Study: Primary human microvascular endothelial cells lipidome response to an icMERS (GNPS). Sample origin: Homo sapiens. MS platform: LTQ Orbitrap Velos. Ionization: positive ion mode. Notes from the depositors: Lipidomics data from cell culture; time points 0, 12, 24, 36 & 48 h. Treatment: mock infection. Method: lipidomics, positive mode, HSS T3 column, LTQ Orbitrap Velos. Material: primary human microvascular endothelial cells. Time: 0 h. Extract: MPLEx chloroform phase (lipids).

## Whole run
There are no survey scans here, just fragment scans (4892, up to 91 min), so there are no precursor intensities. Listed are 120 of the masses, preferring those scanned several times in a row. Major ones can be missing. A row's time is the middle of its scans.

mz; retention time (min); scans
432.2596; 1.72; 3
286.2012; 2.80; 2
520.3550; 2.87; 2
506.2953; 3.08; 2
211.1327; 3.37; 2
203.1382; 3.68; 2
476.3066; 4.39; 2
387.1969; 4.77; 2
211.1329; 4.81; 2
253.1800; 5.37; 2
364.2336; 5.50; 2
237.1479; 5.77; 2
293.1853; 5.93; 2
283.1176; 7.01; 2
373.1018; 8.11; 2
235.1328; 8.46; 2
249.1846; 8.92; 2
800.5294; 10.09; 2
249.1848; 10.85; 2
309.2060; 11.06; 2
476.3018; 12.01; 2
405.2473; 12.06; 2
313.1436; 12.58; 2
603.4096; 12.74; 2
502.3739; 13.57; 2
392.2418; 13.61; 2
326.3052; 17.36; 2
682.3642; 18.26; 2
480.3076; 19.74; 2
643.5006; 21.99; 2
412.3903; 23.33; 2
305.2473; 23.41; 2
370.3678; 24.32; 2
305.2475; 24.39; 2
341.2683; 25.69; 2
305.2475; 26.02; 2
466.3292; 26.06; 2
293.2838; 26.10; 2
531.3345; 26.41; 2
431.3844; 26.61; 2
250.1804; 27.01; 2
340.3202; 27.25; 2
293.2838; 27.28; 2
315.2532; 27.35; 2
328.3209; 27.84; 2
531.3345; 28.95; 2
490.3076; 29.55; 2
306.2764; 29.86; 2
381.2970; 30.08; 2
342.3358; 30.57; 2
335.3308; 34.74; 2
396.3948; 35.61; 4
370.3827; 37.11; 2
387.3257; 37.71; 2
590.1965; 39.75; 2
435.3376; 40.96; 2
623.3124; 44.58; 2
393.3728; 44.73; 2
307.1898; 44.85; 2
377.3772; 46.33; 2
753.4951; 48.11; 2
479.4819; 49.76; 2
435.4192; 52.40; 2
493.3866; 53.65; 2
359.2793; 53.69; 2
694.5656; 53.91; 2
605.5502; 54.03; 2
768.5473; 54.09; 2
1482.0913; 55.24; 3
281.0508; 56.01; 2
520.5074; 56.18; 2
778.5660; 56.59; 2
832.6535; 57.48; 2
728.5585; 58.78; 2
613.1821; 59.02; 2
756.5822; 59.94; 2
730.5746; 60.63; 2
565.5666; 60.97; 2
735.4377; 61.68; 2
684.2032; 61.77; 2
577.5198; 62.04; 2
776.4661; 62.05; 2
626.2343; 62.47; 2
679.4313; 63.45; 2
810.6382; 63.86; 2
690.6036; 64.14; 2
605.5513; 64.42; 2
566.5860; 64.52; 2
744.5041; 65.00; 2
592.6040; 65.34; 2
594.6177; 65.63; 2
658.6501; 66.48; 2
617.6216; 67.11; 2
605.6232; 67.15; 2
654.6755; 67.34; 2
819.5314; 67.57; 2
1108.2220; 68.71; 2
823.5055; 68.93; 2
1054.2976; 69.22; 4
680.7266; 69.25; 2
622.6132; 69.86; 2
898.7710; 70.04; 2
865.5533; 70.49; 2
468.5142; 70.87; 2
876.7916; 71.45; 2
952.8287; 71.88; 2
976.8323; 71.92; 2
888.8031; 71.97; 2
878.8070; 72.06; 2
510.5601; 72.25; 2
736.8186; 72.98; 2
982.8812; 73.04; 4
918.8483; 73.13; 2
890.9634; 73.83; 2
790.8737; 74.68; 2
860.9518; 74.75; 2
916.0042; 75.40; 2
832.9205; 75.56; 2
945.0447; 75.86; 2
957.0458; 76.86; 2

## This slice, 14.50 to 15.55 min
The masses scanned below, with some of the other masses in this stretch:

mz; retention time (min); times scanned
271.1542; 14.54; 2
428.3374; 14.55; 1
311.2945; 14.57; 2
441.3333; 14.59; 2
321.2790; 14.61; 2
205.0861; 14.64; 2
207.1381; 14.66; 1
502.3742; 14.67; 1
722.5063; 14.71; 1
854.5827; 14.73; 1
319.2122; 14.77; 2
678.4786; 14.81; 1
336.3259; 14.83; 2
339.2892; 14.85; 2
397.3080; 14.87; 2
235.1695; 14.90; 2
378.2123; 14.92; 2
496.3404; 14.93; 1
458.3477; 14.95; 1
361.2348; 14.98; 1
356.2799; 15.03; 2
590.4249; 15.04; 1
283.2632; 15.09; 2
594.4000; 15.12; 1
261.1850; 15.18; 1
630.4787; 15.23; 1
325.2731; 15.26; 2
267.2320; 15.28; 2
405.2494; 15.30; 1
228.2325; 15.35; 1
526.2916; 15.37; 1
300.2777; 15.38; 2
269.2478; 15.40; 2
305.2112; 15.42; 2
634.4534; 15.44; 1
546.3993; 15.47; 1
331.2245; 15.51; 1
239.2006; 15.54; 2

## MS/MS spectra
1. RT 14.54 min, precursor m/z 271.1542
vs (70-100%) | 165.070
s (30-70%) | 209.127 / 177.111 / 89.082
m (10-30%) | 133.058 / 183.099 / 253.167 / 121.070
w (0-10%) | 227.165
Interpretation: The ion is C14H23O5+. This scan alone may not settle the call. Some main peaks are unassigned, so the spectrum may be mixed.

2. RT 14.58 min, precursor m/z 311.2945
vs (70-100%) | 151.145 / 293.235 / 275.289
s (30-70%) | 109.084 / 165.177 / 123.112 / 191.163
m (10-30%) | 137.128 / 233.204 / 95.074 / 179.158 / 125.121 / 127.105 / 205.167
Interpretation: Best ion formula, uncertain: C20H39O2+. Some main peaks are unassigned, so the spectrum may be mixed.

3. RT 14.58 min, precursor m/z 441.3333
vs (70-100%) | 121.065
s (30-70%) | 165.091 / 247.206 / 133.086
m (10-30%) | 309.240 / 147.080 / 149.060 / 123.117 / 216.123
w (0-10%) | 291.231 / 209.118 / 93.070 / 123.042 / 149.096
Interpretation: Ranked ion formulas (unconfirmed): C24H45N2O5+ 0.16. Low-mass fragments fit 133.086 C6H13O3+, 123.117 C9H15+, 121.065 C8H9O+, 93.070 C7H9+.

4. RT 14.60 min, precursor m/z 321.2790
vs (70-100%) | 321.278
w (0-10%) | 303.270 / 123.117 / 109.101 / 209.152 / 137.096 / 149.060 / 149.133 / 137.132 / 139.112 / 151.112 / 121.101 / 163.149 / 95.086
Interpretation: Best ion formula, uncertain: C21H37O2+. Confidence 0.74.
Peaks:
95.086 C7H11+
109.101 C8H13+
121.101 C9H13+
123.117 C9H15+ loss of C12H22O2
137.096 C9H13O+ loss of C12H24O
137.132 C10H17+ loss of C11H20O2
139.112 C9H15O+ loss of C12H22O
149.133 C11H17+ loss of C10H20O2
151.112 C10H15O+ loss of C11H22O
163.149 C12H19+ loss of C9H18O2
303.270 C21H35O+ loss of H2O
321.278 precursor

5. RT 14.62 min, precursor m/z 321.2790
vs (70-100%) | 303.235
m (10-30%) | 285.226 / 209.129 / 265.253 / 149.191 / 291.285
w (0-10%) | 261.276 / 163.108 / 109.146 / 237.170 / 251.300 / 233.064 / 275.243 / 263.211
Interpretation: Best ion formula, uncertain: C21H37O2+. This scan alone may not settle the call. Some main peaks are unassigned, so the spectrum may be mixed.

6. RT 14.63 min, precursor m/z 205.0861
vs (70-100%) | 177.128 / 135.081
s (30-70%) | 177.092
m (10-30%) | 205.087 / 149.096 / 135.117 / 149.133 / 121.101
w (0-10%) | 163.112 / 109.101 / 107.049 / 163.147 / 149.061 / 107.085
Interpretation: Best ion formula, uncertain: C12H13O3+. Confidence 0.71.
Peaks:
107.049 C7H7O+ loss of C5H6O2
107.085 C8H11+ loss of C4H2O3
121.101 C9H13+ loss of C3O3
135.081 C9H11O+ loss of C3H2O2
149.096 C10H13O+ loss of C2O2
177.092 C11H13O2+ loss of CO
205.087 precursor

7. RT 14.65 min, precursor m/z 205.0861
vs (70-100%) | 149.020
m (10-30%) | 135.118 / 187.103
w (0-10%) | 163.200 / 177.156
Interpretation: Best ion formula, uncertain: C12H13O3+. Some main peaks are unassigned, so the spectrum may be mixed.

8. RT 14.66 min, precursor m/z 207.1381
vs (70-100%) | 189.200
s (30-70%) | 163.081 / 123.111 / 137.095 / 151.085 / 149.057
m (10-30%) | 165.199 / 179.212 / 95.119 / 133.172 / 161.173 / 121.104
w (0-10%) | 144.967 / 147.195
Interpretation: The ion is C13H19O2+. This scan alone may not settle the call. Some main peaks are unassigned, so the spectrum may be mixed.

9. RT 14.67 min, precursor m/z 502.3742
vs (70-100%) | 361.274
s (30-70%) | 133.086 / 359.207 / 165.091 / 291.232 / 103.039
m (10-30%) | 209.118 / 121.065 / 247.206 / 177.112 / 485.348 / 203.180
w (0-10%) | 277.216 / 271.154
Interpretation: The ion is C27H52NO7+. Confidence 0.95.
Peaks:
103.039 C4H7O3+
121.065 C8H9O+
165.091 C10H13O2+
203.180 C15H23+
209.118 C12H17O3+
247.206 C17H27O+
271.154 C14H23O5+
359.207 C18H31O7+ loss of C9H21N
485.348 C27H49O7+ loss of NH3

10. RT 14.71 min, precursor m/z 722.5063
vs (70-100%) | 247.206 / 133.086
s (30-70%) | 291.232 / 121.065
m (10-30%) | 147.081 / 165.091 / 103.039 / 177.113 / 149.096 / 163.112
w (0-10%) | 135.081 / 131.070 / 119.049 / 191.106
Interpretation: [M+NH4]+ of C37H68O12; a weak lead is CCCCCCCCCc1ccc(OCCOCCOCCOCCOCCOCCOCCOCCOCCOCCOCCO)cc1 or something close to it. Confidence 0.52. Likely class: Phenol ethers.
Peaks:
103.039 C4H7O3+
119.049 C8H7O+
121.065 C8H9O+
131.070 C6H11O3+
133.086 C6H13O3+
135.081 C9H11O+
147.081 C10H11O+
149.096 C10H13O+
163.112 C11H15O+
165.091 C10H13O2+
177.113 C8H17O4+
191.106 C12H15O2+
247.206 C17H27O+
291.232 C19H31O2+
Candidates for C37H68O12 [M+NH4]+, with the chance of each:
CCCCCCCCCc1ccc(OCCOCCOCCOCCOCCOCCOCCOCCOCCOCCOCCO)cc1 (39%)
CCCCCCC(C)(C)c1ccc(OCCOCCOCCOCCOCCOCCOCCOCCOCCOCCOCCO)cc1 (5%)
CCC(C)CCC(CC)c1ccc(OCCOCCOCCOCCOCCOCCOCCOCCOCCOCCOCCO)cc1 (5%)
CCCCCC(C)(CC)c1ccc(OCCOCCOCCOCCOCCOCCOCCOCCOCCOCCOCCO)cc1 (4%)
something else (47%)

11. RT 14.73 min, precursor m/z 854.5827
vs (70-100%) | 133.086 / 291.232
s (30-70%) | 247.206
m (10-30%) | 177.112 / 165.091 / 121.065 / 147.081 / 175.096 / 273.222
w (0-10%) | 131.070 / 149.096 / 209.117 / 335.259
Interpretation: [M+NH4]+ of C43H80O15; a weak lead is CCCCCCCCCc1ccc(OCCOCCOCCOCCOCCOCCOCCOCCOCCOCCOCCOCCOCCOCCO)cc1 or something close to it. Confidence 0.52. Likely class: Phenol ethers.
Peaks:
121.065 C8H9O+
131.070 C6H11O3+
133.086 C6H13O3+
147.081 C10H11O+
149.096 C10H13O+
165.091 C10H13O2+
175.096 C8H15O4+
177.112 C8H17O4+
209.117 C12H17O3+
247.206 C17H27O+
273.222 C19H29O+
291.232 C19H31O2+
335.259 C21H35O3+
Candidates for C43H80O15 [M+NH4]+, with the chance of each:
CCCCCCCCCc1ccc(OCCOCCOCCOCCOCCOCCOCCOCCOCCOCCOCCOCCOCCOCCO)cc1 (23%)
CCC(C)CCC(CC)c1ccc(OCCOCCOCCOCCOCCOCCOCCOCCOCCOCCOCCOCCOCCOCCO)cc1 (4%)
CCCCCCC(C)(C)c1ccc(OCCOCCOCCOCCOCCOCCOCCOCCOCCOCCOCCOCCOCCOCCO)cc1 (3%)
something else (70%)

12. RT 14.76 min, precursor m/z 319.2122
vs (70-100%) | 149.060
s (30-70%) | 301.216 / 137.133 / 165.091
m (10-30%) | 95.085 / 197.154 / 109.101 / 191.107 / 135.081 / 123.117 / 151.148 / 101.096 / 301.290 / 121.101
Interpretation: Low-mass fragments fit 151.148 C11H19+, 137.133 C10H17+, 123.117 C9H15+, 109.101 C8H13+, 101.096 C6H13O+, 95.085 C7H11+.

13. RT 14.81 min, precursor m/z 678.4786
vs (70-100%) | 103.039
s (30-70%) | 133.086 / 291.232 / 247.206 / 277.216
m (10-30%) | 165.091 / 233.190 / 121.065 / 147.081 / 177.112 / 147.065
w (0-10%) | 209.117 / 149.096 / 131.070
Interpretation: Ion C35H68NO11+, likely [M+NH4]+ of C35H64O11; structure open. Confidence 0.83.
Peaks:
103.039 C4H7O3+
121.065 C8H9O+
131.070 C6H11O3+
133.086 C6H13O3+
147.065 C6H11O4+
147.081 C10H11O+
149.096 C10H13O+
165.091 C10H13O2+
177.112 C8H17O4+
209.117 C12H17O3+
233.190 C16H25O+
247.206 C17H27O+
277.216 C18H29O2+
291.232 C19H31O2+
Candidates for C35H64O11 [M+NH4]+, with the chance of each:
CCCCCCCCCc1ccc(OCCOCCOCCOCCOCCOCCOCCOCCOCCOCCO)cc1 (44%)
something else (56%)

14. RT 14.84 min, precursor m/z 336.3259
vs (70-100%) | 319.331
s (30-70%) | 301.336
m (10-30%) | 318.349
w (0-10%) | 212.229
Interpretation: The ion is C22H42NO+. This scan alone may not settle the call. Some main peaks are unassigned, so the spectrum may be mixed.

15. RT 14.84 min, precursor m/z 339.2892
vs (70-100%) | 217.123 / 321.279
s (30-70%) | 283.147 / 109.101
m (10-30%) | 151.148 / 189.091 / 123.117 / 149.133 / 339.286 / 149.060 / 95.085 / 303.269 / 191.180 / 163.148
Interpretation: The ion is C21H39O3+. Confidence 0.99.
Peaks:
95.085 C7H11+
109.101 C8H13+
123.117 C9H15+
149.133 C11H17+ loss of C10H22O3
151.148 C11H19+ loss of C10H20O3
163.148 C12H19+ loss of C9H20O3
191.180 C14H23+ loss of C7H16O3
303.269 C21H35O+ loss of 2 H2O
321.279 C21H37O2+ loss of H2O
339.286 precursor

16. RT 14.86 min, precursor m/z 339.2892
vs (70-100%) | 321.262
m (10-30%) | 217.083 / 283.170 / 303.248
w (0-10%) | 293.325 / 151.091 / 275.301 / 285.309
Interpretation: The ion is C21H39O3+. This scan alone may not settle the call. Some main peaks are unassigned, so the spectrum may be mixed.

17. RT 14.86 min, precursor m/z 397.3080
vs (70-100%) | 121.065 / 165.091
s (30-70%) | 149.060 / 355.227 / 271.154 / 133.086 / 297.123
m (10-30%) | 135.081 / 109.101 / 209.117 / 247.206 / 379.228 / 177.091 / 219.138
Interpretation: Low-mass fragments fit 135.081 C9H11O+, 133.086 C6H13O3+, 121.065 C8H9O+, 109.101 C8H13+.

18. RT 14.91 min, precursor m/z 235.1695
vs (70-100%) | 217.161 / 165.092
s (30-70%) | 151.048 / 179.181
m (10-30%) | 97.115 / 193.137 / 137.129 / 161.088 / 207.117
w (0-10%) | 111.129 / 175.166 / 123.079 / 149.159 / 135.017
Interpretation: The ion is C15H23O2+.

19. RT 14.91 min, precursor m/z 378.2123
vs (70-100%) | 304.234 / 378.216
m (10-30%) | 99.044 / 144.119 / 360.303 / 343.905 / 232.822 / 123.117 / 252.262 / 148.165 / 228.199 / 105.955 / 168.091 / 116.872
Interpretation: Low-mass fragments fit 123.117 C9H15+, 99.044 C5H7O2+.

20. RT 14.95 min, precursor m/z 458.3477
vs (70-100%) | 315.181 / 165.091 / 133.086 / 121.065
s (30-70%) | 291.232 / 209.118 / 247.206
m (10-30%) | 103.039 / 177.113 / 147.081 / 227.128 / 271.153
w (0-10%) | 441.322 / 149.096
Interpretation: [M+NH4]+ of C25H44O6; a weak lead is CCCCCCC(C)(C)c1ccc(OCCOCCOCCOCCOCCO)cc1 or something close to it. Confidence 0.51. Likely class: Benzene and substituted derivatives.
Peaks:
103.039 C4H7O3+
121.065 C8H9O+
147.081 C10H11O+
149.096 C10H13O+
165.091 C10H13O2+
209.118 C12H17O3+
227.128 C12H19O4+
247.206 C17H27O+
271.153 C14H23O5+ loss of C11H25NO
315.181 C16H27O6+ loss of C9H21N
441.322 C25H45O6+ loss of NH3
Candidates for C25H44O6 [M+NH4]+, with the chance of each:
CCCCCCC(C)(C)c1ccc(OCCOCCOCCOCCOCCO)cc1 (39%)
CCCCCCCCCc1ccc(OCCOCCOCCOCCOCCO)cc1 (16%)
something else (45%)

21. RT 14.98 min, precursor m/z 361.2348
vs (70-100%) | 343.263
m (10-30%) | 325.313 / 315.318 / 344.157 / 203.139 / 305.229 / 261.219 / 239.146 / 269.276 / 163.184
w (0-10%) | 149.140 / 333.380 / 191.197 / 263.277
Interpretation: The ion is C20H34NaO4+. Another ion of the same compound would help confirm this. Some main peaks are unassigned, so the spectrum may be mixed.

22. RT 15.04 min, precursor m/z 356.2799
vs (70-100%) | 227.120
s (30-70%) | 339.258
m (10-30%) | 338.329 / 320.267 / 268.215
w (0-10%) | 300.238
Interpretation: The ion is C20H38NO4+. This scan alone may not settle the call. Some main peaks are unassigned, so the spectrum may be mixed.

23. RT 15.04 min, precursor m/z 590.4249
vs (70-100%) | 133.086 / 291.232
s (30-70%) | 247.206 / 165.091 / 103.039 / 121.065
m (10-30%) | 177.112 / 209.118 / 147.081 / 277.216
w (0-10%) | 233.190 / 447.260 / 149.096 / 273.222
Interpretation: [M+NH4]+ of C31H56O9; a weak lead is CCCCCCCCCc1ccc(OCCOCCOCCOCCOCCOCCOCCOCCO)cc1 or something close to it. Confidence 0.52.
Peaks:
103.039 C4H7O3+
121.065 C8H9O+
147.081 C10H11O+
149.096 C10H13O+
165.091 C10H13O2+
209.118 C12H17O3+
233.190 C16H25O+
247.206 C17H27O+
273.222 C19H29O+
277.216 C18H29O2+
291.232 C19H31O2+
447.260 C22H39O9+ loss of C9H21N
Candidates for C31H56O9 [M+NH4]+, with the chance of each:
CCCCCCCCCc1ccc(OCCOCCOCCOCCOCCOCCOCCOCCO)cc1 (20%)
CCCCCCC(C)(C)c1ccc(OCCOCCOCCOCCOCCOCCOCCOCCO)cc1 (11%)
something else (69%)

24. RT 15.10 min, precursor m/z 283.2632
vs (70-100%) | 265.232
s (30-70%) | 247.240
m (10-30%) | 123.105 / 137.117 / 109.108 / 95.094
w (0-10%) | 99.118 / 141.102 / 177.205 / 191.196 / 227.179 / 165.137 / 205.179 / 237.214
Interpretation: Best ion formula, uncertain: C18H35O2+. Some main peaks are unassigned, so the spectrum may be mixed.

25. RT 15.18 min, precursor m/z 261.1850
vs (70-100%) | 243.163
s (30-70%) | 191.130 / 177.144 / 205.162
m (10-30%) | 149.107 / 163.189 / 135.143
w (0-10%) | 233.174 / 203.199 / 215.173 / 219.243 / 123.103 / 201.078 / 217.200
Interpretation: The ion is C17H25O2+. This scan alone may not settle the call. Some main peaks are unassigned, so the spectrum may be mixed.

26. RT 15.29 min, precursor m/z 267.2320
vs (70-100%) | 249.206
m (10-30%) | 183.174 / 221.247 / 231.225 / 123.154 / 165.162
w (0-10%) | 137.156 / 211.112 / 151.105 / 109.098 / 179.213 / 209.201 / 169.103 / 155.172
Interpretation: Best ion formula, uncertain: C17H31O2+. Some main peaks are unassigned, so the spectrum may be mixed.

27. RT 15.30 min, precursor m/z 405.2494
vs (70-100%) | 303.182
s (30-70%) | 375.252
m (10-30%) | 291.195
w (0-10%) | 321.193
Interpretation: Ranked ion formulas (unconfirmed): C21H33N4O4+ 0.52. Top candidate: [M+H]+ of C21H32N4O4. If C21H33N4O4+: fragments: 321.193 C16H25N4O3+, 303.182 C16H23N4O2+, 291.195 C18H27O3+.

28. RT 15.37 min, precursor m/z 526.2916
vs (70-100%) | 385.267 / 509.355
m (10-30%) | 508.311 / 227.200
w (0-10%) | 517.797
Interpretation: Best ion formula, uncertain: C27H45NO7P+. Confidence 0.74.
Peaks:
227.200 C14H27O2+

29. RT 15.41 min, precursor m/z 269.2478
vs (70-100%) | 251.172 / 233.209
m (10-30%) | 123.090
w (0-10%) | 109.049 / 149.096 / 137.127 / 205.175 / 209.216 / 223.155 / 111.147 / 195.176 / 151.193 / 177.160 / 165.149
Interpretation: The ion is C17H33O2+. This scan alone may not settle the call. Some main peaks are unassigned, so the spectrum may be mixed.

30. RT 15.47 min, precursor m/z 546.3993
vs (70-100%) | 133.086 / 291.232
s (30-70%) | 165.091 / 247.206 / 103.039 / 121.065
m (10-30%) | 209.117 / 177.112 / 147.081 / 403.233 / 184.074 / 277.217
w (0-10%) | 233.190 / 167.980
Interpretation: [M+NH4]+ of C29H52O8; a weak lead is CCCCCCCCCc1ccc(OCCOCCOCCOCCOCCOCCOCCO)cc1 or something close to it. Confidence 0.51.
Peaks:
103.039 C4H7O3+
121.065 C8H9O+
147.081 C10H11O+
165.091 C10H13O2+
209.117 C12H17O3+
233.190 C16H25O+
247.206 C17H27O+
277.217 C18H29O2+
291.232 C19H31O2+
403.233 C20H35O8+ loss of C9H21N
Candidates for C29H52O8 [M+NH4]+, with the chance of each:
CCCCCCCCCc1ccc(OCCOCCOCCOCCOCCOCCOCCO)cc1 (21%)
CCCCCCC(C)(C)c1ccc(OCCOCCOCCOCCOCCOCCOCCO)cc1 (17%)
something else (62%)

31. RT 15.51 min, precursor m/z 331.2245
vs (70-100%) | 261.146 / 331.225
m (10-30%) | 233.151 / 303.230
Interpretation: Ranked ion formulas (unconfirmed): C19H32NaO3+ 0.43. Losses from the precursor: CO to 303.230.

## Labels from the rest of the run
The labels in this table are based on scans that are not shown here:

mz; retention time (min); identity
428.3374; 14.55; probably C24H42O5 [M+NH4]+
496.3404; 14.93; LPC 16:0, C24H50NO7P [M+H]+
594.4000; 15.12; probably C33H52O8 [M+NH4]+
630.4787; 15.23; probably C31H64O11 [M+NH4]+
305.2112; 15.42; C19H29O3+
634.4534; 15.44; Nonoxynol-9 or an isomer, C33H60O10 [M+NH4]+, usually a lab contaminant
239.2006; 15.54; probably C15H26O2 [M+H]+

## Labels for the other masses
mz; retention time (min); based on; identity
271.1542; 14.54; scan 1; probably C14H23O5+ (the spectrum may be mixed)
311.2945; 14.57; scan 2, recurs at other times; tentatively C20H39O2+ (the spectrum may be mixed) (perhaps background, or a peak's tail)
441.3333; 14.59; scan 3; unknown
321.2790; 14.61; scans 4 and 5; tentatively C21H37O2+
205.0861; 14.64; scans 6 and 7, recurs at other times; tentatively C12H13O3+ (perhaps background, or a peak's tail)
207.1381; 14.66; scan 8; probably C13H19O2+ (the spectrum may be mixed)
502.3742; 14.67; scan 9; C27H52NO7+, in a PEG-type series, so probably a contaminant
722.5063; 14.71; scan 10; tentatively CCCCCCCCCc1ccc(OCCOCCOCCOCCOCCOCCOCCOCCOCCOCCOCCO)cc1 or an isomer, C37H68O12 [M+NH4]+, usually a lab contaminant
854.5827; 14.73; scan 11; tentatively CCCCCCCCCc1ccc(OCCOCCOCCOCCOCCOCCOCCOCCOCCOCCOCCOCCOCCOCCO)cc1 or an isomer, C43H80O15 [M+NH4]+, usually a lab contaminant
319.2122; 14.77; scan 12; unknown
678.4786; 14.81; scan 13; probably C35H64O11 [M+NH4]+
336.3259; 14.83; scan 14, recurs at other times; probably C22H42NO+ (the spectrum may be mixed) (perhaps background, or a peak's tail)
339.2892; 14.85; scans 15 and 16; C21H39O3+
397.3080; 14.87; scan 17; unknown
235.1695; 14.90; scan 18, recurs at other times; probably C15H23O2+ (perhaps background, or a peak's tail)
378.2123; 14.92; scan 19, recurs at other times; unknown (perhaps background, or a peak's tail)
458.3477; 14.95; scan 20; tentatively CCCCCCC(C)(C)c1ccc(OCCOCCOCCOCCOCCO)cc1 or an isomer, C25H44O6 [M+NH4]+, usually a lab contaminant
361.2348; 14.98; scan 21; probably C20H34NaO4+ (the spectrum may be mixed)
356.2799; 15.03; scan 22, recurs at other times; probably C20H38NO4+ (the spectrum may be mixed) (perhaps background, or a peak's tail)
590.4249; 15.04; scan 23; tentatively CCCCCCCCCc1ccc(OCCOCCOCCOCCOCCOCCOCCOCCO)cc1 or an isomer, C31H56O9 [M+NH4]+, usually a lab contaminant
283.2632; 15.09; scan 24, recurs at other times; tentatively C18H35O2+ (the spectrum may be mixed) (perhaps background, or a peak's tail)
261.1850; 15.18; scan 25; probably C17H25O2+ (the spectrum may be mixed)
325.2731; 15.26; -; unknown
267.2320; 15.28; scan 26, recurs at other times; tentatively C17H31O2+ (the spectrum may be mixed) (perhaps background, or a peak's tail)
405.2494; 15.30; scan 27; unknown
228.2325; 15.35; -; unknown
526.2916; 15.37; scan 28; tentatively C27H45NO7P+
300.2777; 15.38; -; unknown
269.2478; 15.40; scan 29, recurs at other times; probably C17H33O2+ (the spectrum may be mixed) (perhaps background, or a peak's tail)
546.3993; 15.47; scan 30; tentatively CCCCCCCCCc1ccc(OCCOCCOCCOCCOCCOCCOCCO)cc1 or an isomer, C29H52O8 [M+NH4]+, usually a lab contaminant
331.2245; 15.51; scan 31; unknown